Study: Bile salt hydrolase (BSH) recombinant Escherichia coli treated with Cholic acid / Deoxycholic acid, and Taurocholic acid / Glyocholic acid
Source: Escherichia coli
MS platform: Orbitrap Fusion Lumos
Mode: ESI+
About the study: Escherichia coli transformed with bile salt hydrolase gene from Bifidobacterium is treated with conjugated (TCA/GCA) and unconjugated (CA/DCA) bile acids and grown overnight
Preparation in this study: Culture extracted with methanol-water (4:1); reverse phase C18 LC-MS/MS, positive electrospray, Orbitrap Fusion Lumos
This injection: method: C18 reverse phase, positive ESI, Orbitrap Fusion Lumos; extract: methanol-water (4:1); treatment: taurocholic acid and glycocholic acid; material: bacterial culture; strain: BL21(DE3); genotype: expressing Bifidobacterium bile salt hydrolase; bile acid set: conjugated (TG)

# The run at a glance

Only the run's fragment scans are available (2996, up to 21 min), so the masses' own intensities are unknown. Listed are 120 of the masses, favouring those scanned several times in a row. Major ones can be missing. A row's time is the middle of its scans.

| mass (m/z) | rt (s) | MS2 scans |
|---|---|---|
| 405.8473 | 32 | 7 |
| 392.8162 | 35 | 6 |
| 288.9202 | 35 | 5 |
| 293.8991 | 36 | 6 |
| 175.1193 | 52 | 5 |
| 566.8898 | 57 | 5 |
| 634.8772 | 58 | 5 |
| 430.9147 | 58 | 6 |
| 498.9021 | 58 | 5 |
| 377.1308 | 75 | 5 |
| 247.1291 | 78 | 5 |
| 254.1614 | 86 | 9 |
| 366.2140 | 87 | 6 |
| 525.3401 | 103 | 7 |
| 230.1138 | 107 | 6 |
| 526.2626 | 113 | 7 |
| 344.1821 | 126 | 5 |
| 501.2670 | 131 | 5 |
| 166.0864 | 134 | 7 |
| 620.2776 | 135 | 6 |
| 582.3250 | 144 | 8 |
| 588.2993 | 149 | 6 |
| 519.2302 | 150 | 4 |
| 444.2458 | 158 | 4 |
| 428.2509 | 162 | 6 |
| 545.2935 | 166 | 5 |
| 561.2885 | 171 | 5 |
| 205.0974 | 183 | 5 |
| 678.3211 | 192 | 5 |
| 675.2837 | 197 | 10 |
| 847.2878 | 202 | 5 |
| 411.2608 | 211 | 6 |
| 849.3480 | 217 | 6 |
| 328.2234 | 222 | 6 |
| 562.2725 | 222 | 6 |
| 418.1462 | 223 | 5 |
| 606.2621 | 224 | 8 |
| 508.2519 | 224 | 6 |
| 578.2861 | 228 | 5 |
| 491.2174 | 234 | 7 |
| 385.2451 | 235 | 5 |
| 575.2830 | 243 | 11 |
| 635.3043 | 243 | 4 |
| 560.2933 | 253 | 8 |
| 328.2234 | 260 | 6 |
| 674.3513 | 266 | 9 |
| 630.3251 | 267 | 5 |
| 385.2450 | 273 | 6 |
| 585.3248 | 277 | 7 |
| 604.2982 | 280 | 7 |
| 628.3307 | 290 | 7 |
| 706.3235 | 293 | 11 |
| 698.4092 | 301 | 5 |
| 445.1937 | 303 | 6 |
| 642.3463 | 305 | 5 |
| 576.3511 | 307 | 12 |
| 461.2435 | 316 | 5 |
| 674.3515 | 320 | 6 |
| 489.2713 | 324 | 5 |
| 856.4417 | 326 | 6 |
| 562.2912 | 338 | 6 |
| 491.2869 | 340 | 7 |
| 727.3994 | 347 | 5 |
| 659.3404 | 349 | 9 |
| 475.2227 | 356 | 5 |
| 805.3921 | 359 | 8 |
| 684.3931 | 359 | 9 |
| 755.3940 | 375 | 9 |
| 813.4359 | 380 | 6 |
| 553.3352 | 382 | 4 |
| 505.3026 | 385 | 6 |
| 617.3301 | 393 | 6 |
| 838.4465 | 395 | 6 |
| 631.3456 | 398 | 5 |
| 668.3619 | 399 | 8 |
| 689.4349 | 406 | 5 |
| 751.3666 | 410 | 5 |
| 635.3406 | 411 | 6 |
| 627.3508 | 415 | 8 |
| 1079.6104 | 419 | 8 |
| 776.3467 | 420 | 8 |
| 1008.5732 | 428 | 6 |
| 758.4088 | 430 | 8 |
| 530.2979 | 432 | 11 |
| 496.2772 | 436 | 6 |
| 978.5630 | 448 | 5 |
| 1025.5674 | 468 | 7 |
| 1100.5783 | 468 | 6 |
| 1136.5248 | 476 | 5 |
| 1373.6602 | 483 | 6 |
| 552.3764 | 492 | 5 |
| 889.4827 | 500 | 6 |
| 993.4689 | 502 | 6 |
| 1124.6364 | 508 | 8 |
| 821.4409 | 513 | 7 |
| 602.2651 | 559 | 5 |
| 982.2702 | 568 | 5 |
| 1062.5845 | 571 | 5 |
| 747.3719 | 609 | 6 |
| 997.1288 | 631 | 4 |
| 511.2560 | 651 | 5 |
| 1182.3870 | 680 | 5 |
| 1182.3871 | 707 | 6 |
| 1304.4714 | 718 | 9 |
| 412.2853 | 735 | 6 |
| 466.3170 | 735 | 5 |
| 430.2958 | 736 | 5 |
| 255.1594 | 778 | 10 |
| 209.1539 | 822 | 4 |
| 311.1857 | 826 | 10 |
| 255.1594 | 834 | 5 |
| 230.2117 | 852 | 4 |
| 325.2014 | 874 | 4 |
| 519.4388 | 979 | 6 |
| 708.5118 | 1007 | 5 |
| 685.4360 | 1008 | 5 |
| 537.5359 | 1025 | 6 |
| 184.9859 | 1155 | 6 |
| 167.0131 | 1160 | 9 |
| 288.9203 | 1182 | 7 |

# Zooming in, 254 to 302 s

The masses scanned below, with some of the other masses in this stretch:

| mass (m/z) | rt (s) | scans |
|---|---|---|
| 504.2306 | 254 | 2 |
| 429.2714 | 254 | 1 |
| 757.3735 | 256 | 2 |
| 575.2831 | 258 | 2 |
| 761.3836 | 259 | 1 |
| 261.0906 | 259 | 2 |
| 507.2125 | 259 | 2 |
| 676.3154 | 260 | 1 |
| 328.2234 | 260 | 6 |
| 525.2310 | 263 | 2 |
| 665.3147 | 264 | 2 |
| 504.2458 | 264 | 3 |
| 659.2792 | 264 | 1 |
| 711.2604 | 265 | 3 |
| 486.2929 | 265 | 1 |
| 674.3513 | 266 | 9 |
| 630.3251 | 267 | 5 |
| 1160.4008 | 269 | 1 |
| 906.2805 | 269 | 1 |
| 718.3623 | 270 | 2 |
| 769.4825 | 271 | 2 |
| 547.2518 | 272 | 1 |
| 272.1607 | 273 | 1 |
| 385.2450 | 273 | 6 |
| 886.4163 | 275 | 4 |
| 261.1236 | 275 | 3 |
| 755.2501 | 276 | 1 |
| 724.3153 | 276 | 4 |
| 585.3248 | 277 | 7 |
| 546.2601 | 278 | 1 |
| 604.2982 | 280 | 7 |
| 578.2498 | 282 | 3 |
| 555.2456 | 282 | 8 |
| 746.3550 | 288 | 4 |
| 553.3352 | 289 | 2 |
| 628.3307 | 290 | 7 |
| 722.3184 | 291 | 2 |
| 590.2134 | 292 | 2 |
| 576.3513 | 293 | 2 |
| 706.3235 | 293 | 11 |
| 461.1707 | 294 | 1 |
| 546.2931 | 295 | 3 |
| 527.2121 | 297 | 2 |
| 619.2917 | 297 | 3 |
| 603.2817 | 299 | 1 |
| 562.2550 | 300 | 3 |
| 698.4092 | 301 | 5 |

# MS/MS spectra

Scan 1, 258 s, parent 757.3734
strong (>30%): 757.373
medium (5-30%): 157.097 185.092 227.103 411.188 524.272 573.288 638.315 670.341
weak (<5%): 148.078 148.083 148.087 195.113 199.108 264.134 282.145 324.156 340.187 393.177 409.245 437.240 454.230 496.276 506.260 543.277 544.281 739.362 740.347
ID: Ion C32H53N8O13+, likely [M+H]+ of C32H52N8O13; structure open.

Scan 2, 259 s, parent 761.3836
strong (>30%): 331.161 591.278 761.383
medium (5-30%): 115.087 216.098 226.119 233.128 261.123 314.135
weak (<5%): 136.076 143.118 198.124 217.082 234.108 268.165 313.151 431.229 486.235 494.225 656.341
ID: Assigned ions: 591.278 C27H39N6O9+, 331.161 C13H23N4O6+, 226.119 C10H16N3O3+. Ion C35H53N8O11+, likely [M+H]+ of C35H52N8O11; structure open.

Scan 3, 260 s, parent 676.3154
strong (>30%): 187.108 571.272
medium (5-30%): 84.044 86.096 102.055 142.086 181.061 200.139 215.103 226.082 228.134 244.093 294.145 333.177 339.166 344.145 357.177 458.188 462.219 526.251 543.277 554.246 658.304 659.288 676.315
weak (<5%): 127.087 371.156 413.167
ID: Ion C27H46N7O13+, likely [M+H]+ of C27H45N7O13; structure open. Class: Polypeptides.

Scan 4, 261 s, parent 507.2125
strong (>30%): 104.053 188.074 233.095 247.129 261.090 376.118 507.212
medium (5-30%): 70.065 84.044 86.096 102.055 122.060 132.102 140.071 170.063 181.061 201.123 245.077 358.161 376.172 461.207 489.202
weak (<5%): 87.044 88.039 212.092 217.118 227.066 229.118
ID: Peaks explained: 376.118 C14H22N3O7S+, 247.129 C10H19N2O5+, 188.074 C8H14NO2S+, 132.102 C6H14NO2+, 104.053 C4H10NS+, 86.096 C5H12N+. Ion C20H35N4O9S+, likely [M+H]+ of C20H34N4O9S; structure open. Class: Polypeptides.
Ranked candidates for C20H34N4O9S [M+H]+: CSCCC(N)C(=O)NC(CCC(=O)O)C(=O)NC(CC(=O)O)C(=O)NC(CC(C)C)C(=O)O (in silico): 0.07; CCC(C)C(NC(=O)C(CC(=O)O)NC(=O)C(CCC(=O)O)NC(=O)C(N)CCSC)C(=O)O (in silico): 0.05; none of these: 0.88

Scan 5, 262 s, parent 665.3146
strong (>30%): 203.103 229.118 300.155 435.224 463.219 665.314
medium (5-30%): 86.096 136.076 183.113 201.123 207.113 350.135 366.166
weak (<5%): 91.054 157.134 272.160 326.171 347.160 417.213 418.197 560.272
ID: Ion C30H45N6O11+, likely [M+H]+ of C30H44N6O11; structure open. Class: Polypeptides.
Ranked candidates for C30H44N6O11 [M+H]+: CC(C)CC(N)C(=O)NC(CC(=O)O)C(=O)NC(C)C(=O)NC(Cc1ccc(O)cc1)C(=O)N1CCCC1C(=O)NC(CO)C(=O)O (in silico): 0.17; none of these: 0.83

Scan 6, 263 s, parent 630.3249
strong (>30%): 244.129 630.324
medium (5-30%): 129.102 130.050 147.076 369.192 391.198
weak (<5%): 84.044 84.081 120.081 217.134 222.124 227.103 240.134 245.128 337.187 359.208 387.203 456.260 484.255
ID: Ion C30H44N7O8+, likely [M+H]+ of C30H43N7O8; structure open.
Ranked candidates for C30H43N7O8 [M+H]+: NCCCCC(NC(=O)C1CCC(=O)N1)C(=O)NC(Cc1ccccc1)C(=O)N1CCCC1C(=O)NC(CCC(N)=O)C(=O)O (in silico): 0.23; none of these: 0.77

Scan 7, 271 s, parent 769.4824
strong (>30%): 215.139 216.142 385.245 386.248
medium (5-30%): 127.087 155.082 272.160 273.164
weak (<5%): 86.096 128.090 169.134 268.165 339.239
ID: Fragments: 385.245 C18H33N4O5+, 215.139 C10H19N2O3+. Composition C36H65N8O10+; not identified further. Class: Polypeptides.

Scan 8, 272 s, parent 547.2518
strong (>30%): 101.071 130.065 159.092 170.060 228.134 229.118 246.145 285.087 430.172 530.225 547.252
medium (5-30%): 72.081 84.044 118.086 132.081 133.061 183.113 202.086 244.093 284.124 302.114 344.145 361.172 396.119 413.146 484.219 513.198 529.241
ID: Fragments: 246.145 C10H20N3O4+, 159.092 C10H11N2+. Ion C25H35N6O8+, likely [M+H]+ of C25H34N6O8; structure open. Class: Polypeptides.
Ranked candidates for C25H34N6O8 [M+H]+: CC(C)C(NC(=O)C(CCC(N)=O)NC(=O)C(CC(=O)O)NC(=O)C(N)Cc1c[nH]c2ccccc12)C(=O)O (in silico): 0.22; none of these: 0.78

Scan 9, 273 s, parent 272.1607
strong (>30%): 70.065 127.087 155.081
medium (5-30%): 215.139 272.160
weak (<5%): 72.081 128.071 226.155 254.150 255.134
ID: Composition C12H22N3O4+; not identified further. Class: Polypeptides.

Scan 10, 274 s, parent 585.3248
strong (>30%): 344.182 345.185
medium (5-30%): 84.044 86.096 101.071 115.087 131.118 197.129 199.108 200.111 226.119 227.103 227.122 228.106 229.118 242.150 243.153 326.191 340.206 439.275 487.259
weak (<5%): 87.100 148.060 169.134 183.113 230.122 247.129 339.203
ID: Fragments: 344.182 C15H26N3O6+, 227.103 C10H15N2O4+, 86.096 C5H12N+. Ion C26H45N6O9+, likely [M+H]+ of C26H44N6O9; structure open.

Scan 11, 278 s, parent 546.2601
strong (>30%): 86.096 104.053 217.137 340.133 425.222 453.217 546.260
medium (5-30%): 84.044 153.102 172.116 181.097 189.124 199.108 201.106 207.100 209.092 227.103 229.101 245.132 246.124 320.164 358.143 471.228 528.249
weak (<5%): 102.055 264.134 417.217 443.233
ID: Ion C23H40N5O8S+, likely [M+H]+ of C23H39N5O8S; structure open. Class: Polypeptides.
Ranked candidates for C23H39N5O8S [M+H]+: CSCCC(NC(=O)C1CCCN1C(=O)C(N)CCC(=O)O)C(=O)NC(CC(C)C)C(=O)NCC(=O)O (in silico): 0.12; CCC(C)C(NC(=O)C(CCSC)NC(=O)C1CCCN1C(=O)C(N)CCC(=O)O)C(=O)NCC(=O)O (in silico): 0.04; none of these: 0.84

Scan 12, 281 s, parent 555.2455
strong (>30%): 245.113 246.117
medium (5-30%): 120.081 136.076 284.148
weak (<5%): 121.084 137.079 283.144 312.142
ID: Fragment formulas: 283.144 C17H19N2O2+, 245.113 C10H17N2O5+, 136.076 C8H10NO+, 120.081 C8H10N+. Composition C28H35N4O8+; not identified further. Class: Polypeptides.

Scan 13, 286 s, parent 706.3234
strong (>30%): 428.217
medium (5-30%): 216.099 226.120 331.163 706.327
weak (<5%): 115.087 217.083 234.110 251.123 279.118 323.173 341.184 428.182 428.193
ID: Ion C32H48N7O9S+, likely [M+H]+ of C32H47N7O9S; structure open. Class: Polypeptides.
Ranked candidates for C32H47N7O9S [M+H]+: CSCCC(N)C(=O)NC(Cc1ccccc1)C(=O)N1CCCC1C(=O)N1CCCC1C(=O)NC(CCC(N)=O)C(=O)NC(CO)C(=O)O (in silico): 0.19; none of these: 0.81

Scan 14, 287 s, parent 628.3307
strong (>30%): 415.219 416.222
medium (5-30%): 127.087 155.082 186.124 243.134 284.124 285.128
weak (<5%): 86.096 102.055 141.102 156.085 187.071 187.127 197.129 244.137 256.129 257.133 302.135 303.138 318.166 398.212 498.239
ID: Ion C27H46N7O10+, likely [M+H]+ of C27H45N7O10; structure open.
Ranked candidates for C27H45N7O10 [M+H]+: CCC(C)C(NC(=O)C(CCC(=O)O)NC(=O)CNC(=O)C1CCCN1C(=O)C(NC(=O)C(N)CC(N)=O)C(C)C)C(=O)O (in silico): 0.08; CC(C)CC(NC(=O)C(CCC(=O)O)NC(=O)CNC(=O)C1CCCN1C(=O)C(NC(=O)C(N)CC(N)=O)C(C)C)C(=O)O (in silico): 0.03; none of these: 0.89

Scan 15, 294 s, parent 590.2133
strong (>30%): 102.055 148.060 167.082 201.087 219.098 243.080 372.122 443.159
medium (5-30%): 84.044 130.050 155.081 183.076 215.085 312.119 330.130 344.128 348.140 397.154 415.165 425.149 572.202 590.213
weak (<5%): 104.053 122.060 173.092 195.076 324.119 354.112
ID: Assigned ions: 443.159 C18H27N4O7S+, 372.122 C15H22N3O6S+, 219.098 C8H15N2O5+, 167.082 C8H11N2O2+. Ion C23H36N5O11S+, likely [M+H]+ of C23H35N5O11S; structure open.
Ranked candidates for C23H35N5O11S [M+H]+: CSCCC(NC(=O)C1CCC(=O)N1)C(=O)NC(CCC(=O)O)C(=O)NC(C)C(=O)NC(CCC(=O)O)C(=O)O (in silico): 0.23; none of these: 0.77

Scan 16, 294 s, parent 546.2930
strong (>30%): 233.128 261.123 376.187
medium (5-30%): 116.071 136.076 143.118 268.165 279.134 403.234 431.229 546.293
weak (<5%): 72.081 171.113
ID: Peaks explained: 376.187 C19H26N3O5+, 261.123 C14H17N2O3+. Ion C27H40N5O7+, likely [M+H]+ of C27H39N5O7; structure open. Class: Polypeptides.
Ranked candidates for C27H39N5O7 [M+H]+: CC(N)C(=O)NC(C(=O)N1CCCC1C(=O)NC(Cc1ccc(O)cc1)C(=O)N1CCCC1C(=O)O)C(C)C: 0.09; CCC(C)C(NC(=O)CN)C(=O)N1CCCC1C(=O)NC(Cc1ccc(O)cc1)C(=O)N1CCCC1C(=O)O (in silico): 0.03; none of these: 0.88

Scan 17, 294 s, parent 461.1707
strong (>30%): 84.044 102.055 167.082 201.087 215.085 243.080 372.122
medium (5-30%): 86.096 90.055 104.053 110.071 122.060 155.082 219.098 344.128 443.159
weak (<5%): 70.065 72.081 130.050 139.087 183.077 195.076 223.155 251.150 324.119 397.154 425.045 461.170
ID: Ion C18H29N4O8S+, likely [M+H]+ of C18H28N4O8S; structure open.
Ranked candidates: CSCCC(NC(=O)C1CCC(=O)N1)C(=O)NC(CCC(=O)O)C(=O)NC(C)C(=O)O as [M+H]+ (in silico): 0.17; CSCCC(NC(=O)C(N)CCC(=O)O)C(=O)NC(CCC(=O)O)C(=O)NC(C)C(=O)O as [M+H-H2O]+ (in silico): 0.03; none of these: 0.80

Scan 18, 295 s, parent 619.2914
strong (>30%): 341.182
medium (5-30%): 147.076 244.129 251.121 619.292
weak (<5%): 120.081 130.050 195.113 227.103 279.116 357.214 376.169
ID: Ion C29H43N6O7S+, likely [M+H]+ of C29H42N6O7S; structure open. Class: Polypeptides.
Ranked candidates for C29H42N6O7S [M+H]+: CSCCC(N)C(=O)NC(Cc1ccccc1)C(=O)N1CCCC1C(=O)N1CCCC1C(=O)NC(CCC(N)=O)C(=O)O (in silico): 0.22; none of these: 0.78

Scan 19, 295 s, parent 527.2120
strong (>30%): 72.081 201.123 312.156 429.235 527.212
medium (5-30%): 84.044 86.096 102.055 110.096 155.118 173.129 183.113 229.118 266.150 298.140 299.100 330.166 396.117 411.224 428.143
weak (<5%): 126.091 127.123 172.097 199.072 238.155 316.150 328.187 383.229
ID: Assigned product ions: 429.235 C19H33N4O7+, 201.123 C9H17N2O3+. Ion C19H36N4O11P+, likely [M+H]+ of C19H35N4O11P; structure open.

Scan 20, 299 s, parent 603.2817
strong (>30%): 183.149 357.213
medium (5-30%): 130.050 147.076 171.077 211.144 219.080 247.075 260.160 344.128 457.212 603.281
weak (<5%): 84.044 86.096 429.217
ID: Ion C25H43N6O9S+, likely [M+H]+ of C25H42N6O9S; structure open. Class: Polypeptides.
Ranked candidates for C25H42N6O9S [M+H]+: CSCCC(NC(=O)C(N)CC(=O)O)C(=O)N1CCCC1C(=O)NC(CC(C)C)C(=O)NC(CCC(N)=O)C(=O)O (in silico): 0.07; CCC(C)C(NC(=O)C1CCCN1C(=O)C(CCSC)NC(=O)C(N)CC(=O)O)C(=O)NC(CCC(N)=O)C(=O)O (in silico): 0.04; none of these: 0.89

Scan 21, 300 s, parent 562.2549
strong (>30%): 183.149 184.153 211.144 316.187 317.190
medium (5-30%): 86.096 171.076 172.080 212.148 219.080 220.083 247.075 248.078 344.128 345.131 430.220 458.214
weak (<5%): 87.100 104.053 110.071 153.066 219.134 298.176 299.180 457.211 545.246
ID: Fragment formulas: 317.190 C15H29N2O3S+, 316.187 C14H26N3O5+, 183.149 C10H19N2O+. Ion C23H40N5O9S+, likely [M+H]+ of C23H39N5O9S; structure open.

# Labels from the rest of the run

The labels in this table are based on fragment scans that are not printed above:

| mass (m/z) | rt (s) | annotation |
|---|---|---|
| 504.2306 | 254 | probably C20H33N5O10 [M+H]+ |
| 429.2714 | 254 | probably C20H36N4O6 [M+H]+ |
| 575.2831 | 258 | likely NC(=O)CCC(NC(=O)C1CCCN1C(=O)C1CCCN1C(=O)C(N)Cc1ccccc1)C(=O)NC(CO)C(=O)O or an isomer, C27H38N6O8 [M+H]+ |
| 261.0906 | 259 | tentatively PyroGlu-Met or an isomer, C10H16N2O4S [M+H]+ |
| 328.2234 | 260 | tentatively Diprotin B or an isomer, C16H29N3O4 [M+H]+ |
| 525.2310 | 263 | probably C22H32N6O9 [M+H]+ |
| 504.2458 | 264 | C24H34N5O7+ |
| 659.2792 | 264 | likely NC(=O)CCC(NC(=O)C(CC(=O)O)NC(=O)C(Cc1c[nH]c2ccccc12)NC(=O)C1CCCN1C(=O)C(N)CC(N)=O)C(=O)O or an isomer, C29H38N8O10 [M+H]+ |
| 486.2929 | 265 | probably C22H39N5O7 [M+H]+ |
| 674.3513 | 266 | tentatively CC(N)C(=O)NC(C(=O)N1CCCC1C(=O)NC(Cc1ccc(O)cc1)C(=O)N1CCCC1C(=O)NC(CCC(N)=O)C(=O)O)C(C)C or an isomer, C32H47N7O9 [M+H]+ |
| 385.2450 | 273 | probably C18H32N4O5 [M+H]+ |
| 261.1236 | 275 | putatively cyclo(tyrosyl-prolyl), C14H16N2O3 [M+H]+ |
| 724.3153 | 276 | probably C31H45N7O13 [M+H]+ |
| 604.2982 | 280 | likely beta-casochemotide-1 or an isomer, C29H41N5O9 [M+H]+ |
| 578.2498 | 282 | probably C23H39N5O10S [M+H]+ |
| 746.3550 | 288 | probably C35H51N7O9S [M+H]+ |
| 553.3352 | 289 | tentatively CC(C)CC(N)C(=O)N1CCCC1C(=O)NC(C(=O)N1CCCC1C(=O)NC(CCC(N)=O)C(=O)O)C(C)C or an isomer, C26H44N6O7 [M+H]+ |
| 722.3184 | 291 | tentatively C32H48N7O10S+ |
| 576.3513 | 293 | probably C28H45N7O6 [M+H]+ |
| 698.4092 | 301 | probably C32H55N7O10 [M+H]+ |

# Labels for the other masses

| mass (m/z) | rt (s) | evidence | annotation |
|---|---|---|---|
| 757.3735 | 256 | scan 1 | probably C32H52N8O13 [M+H]+ |
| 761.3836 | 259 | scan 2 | probably C35H52N8O11 [M+H]+ |
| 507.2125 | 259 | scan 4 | probably C20H34N4O9S [M+H]+ |
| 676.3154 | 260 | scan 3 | probably C27H45N7O13 [M+H]+ |
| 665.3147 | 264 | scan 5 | probably C30H44N6O11 [M+H]+ |
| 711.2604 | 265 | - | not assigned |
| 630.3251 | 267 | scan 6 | probably C30H43N7O8 [M+H]+ |
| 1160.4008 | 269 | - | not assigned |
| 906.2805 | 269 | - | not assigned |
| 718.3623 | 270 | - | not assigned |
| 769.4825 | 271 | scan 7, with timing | probably [2M+H]+ of the molecule that gives 385.2450 (C18H32N4O5) |
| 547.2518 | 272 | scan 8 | probably C25H34N6O8 [M+H]+ |
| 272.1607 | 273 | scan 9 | C12H22N3O4+ |
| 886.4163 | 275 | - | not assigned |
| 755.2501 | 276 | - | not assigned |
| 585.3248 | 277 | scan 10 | probably C26H44N6O9 [M+H]+ |
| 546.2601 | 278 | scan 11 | probably C23H39N5O8S [M+H]+ |
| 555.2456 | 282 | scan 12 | C28H35N4O8+ |
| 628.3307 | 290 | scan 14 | probably C27H45N7O10 [M+H]+ |
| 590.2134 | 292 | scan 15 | probably C23H35N5O11S [M+H]+ |
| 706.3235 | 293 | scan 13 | probably C32H47N7O9S [M+H]+ |
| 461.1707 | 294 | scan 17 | probably C18H28N4O8S [M+H]+ |
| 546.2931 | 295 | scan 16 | probably C27H39N5O7 [M+H]+ |
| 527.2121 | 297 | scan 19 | probably C19H35N4O11P [M+H]+ |
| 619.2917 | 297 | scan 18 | probably C29H42N6O7S [M+H]+ |
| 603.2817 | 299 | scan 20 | probably C25H42N6O9S [M+H]+ |
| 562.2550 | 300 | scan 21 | probably C23H39N5O9S [M+H]+ |

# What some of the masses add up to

- At 273 s, 2 masses probably come from one molecule, C18H32N4O5: 385.2450 [M+H]+ and 769.4825 [2M+H]+.